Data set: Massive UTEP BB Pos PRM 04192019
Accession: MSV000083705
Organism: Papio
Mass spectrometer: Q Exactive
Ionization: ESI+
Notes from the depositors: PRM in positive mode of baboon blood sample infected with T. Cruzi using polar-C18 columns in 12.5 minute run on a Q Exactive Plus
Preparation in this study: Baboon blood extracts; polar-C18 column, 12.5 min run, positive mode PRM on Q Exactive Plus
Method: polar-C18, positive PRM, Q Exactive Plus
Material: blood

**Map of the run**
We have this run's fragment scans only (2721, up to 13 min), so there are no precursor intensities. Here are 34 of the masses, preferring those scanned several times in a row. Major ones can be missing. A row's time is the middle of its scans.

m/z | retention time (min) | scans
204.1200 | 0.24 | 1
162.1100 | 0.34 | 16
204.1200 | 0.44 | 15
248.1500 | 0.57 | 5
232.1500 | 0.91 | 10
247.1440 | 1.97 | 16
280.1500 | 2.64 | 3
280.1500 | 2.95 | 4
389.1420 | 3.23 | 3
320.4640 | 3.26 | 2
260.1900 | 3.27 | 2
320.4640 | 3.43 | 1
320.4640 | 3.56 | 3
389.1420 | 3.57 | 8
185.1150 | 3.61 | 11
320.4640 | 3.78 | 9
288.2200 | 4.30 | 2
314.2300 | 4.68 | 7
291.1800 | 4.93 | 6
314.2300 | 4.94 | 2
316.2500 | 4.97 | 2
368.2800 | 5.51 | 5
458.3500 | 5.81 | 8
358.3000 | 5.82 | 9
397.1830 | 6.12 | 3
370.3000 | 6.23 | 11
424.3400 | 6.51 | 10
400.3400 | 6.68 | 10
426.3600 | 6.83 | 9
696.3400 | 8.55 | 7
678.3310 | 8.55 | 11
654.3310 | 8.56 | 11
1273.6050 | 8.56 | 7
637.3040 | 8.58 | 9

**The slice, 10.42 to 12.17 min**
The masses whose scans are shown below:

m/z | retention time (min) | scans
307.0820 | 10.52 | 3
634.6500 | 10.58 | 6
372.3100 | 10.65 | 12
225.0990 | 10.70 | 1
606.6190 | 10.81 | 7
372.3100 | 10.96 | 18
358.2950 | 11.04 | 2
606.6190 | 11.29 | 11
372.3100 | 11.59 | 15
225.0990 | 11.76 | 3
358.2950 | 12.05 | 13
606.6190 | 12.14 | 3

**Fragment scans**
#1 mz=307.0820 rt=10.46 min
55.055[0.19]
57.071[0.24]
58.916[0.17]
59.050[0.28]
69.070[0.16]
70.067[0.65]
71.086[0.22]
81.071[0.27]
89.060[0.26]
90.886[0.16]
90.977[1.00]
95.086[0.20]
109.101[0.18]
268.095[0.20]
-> Low-mass fragments fit 95.086 C7H11+, 89.060 C4H9O2+, 81.071 C6H9+, 71.086 C5H11+, 69.070 C5H9+, 59.050 C3H7O+, 57.071 C4H9+, 55.055 C4H7+.

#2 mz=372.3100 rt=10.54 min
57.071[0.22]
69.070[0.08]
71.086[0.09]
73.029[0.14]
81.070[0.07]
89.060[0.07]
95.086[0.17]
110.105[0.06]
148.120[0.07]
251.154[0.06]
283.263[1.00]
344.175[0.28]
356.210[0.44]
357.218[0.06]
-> Ion formula probably C21H42NO4+.
Assigned peaks:
- 57.071 C4H9+
- 69.070 C5H9+
- 71.086 C5H11+
- 73.029 C3H5O2+
- 81.070 C6H9+
- 95.086 C7H11+
- 283.263 C18H35O2+ loss of C3H7NO2

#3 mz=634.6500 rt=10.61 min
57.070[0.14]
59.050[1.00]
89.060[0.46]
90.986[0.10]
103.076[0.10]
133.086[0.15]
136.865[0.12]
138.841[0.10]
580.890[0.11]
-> Ion formula probably C42H84NO2+. This scan alone may not settle the call.
Assigned peaks:
- 57.070 C4H9+
- 59.050 C3H7O+
- 103.076 C5H11O2+

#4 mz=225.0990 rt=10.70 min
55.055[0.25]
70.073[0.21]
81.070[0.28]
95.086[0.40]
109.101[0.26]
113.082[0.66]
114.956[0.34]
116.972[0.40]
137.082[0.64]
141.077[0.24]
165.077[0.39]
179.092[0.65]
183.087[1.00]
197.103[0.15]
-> C9H13N4O3+; most likely C9H12N4O3 as [M+H]+. No structure assigned. This scan alone may not settle the call.
Assigned peaks:
- 55.055 C4H7+
- 81.070 C6H9+
- 95.086 C7H11+
- 113.082 C4H9N4+
- 137.082 C6H9N4+ loss of C3H4O3
- 141.077 C5H9N4O+ loss of C4H4O2
- 165.077 C7H9N4O+ loss of C2H4O2
- 179.092 C8H11N4O+ loss of CH2O2
- 183.087 C7H11N4O2+ loss of C2H2O
- 197.103 C8H13N4O2+ loss of CO

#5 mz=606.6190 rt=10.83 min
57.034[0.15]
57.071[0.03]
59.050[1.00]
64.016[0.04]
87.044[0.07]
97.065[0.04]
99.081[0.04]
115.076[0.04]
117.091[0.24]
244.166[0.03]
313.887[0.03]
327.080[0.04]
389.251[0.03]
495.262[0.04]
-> Ranked ion formulas (unconfirmed): C40H80NO2+ 0.84. If C40H80NO2+: peaks explained: 117.091 C6H13O2+, 99.081 C6H11O+, 87.044 C4H7O2+, 59.050 C3H7O+, 57.034 C3H5O+.

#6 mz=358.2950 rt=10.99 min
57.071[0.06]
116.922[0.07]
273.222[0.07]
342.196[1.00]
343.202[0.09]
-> Ion formula probably C20H40NO4+.

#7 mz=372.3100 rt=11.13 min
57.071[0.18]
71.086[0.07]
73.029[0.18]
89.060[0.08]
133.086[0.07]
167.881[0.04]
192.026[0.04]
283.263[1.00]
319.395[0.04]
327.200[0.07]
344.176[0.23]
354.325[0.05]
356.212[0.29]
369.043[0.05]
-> Ion formula probably C21H42NO4+. This spectrum alone may not be enough to confirm it.
Assigned peaks:
- 57.071 C4H9+
- 71.086 C5H11+
- 73.029 C3H5O2+
- 283.263 C18H35O2+ loss of C3H7NO2

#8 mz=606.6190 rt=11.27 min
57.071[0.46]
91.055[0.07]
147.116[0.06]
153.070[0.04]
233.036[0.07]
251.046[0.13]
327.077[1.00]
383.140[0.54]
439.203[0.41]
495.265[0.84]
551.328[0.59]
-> Low-mass fragments fit 91.055 C7H7+, 57.071 C4H9+.

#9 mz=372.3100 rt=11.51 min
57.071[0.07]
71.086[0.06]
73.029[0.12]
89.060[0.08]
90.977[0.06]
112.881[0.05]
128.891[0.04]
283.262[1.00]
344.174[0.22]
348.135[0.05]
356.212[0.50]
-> Ion formula probably C21H42NO4+. This spectrum alone may not be enough to confirm it.
Assigned peaks:
- 57.071 C4H9+
- 71.086 C5H11+
- 73.029 C3H5O2+
- 283.262 C18H35O2+ loss of C3H7NO2

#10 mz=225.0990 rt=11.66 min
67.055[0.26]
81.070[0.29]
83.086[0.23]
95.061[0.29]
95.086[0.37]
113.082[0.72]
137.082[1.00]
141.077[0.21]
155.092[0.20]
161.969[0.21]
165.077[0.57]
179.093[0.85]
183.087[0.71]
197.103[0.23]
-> C9H13N4O3+; most likely C9H12N4O3 as [M+H]+. No structure assigned. This scan alone may not settle the call.
Assigned peaks:
- 67.055 C5H7+
- 81.070 C6H9+
- 83.086 C6H11+
- 95.061 C5H7N2+
- 95.086 C7H11+
- 113.082 C4H9N4+
- 137.082 C6H9N4+ loss of C3H4O3
- 141.077 C5H9N4O+ loss of C4H4O2
- 155.092 C6H11N4O+ loss of C3H2O2
- 165.077 C7H9N4O+ loss of C2H4O2
- 179.093 C8H11N4O+ loss of CH2O2
- 183.087 C7H11N4O2+ loss of C2H2O
- 197.103 C8H13N4O2+ loss of CO

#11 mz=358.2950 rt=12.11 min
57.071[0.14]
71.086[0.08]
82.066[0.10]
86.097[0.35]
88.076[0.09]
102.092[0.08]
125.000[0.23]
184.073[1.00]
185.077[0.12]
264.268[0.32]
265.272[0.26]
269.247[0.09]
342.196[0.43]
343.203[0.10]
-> Low-mass fragments fit 88.076 C4H10NO+, 86.097 C5H12N+, 82.066 C5H8N+, 71.086 C5H11+, 57.071 C4H9+.

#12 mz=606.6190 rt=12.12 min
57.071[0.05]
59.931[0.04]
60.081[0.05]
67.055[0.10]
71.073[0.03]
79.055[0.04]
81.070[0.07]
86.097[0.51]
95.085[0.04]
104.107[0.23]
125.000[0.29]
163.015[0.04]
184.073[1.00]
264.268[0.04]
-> Low-mass fragments fit 104.107 C5H14NO+, 86.097 C5H12N+, 81.070 C6H9+, 67.055 C5H7+, 60.081 C3H10N+.

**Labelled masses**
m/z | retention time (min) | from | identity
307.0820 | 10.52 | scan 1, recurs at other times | not assigned (perhaps background, or a peak's tail)
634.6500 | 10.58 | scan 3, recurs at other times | tentatively C42H84NO2+ (perhaps background, or a peak's tail)
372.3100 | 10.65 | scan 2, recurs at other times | tentatively C21H42NO4+ (perhaps background, or a peak's tail)
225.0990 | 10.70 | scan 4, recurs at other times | probably C9H12N4O3 [M+H]+ (perhaps background, or a peak's tail)
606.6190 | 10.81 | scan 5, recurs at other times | not assigned (perhaps background, or a peak's tail)
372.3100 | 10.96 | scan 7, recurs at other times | tentatively C21H42NO4+ (perhaps background, or a peak's tail)
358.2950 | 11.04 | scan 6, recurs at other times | tentatively C20H40NO4+ (perhaps background, or a peak's tail)
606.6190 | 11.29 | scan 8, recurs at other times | not assigned (perhaps background, or a peak's tail)
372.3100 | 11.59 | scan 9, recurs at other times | tentatively C21H42NO4+ (perhaps background, or a peak's tail)
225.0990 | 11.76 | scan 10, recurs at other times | probably C9H12N4O3 [M+H]+ (perhaps background, or a peak's tail)
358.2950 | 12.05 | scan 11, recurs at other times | not assigned (perhaps background, or a peak's tail)
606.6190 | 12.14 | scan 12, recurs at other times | not assigned (perhaps background, or a peak's tail)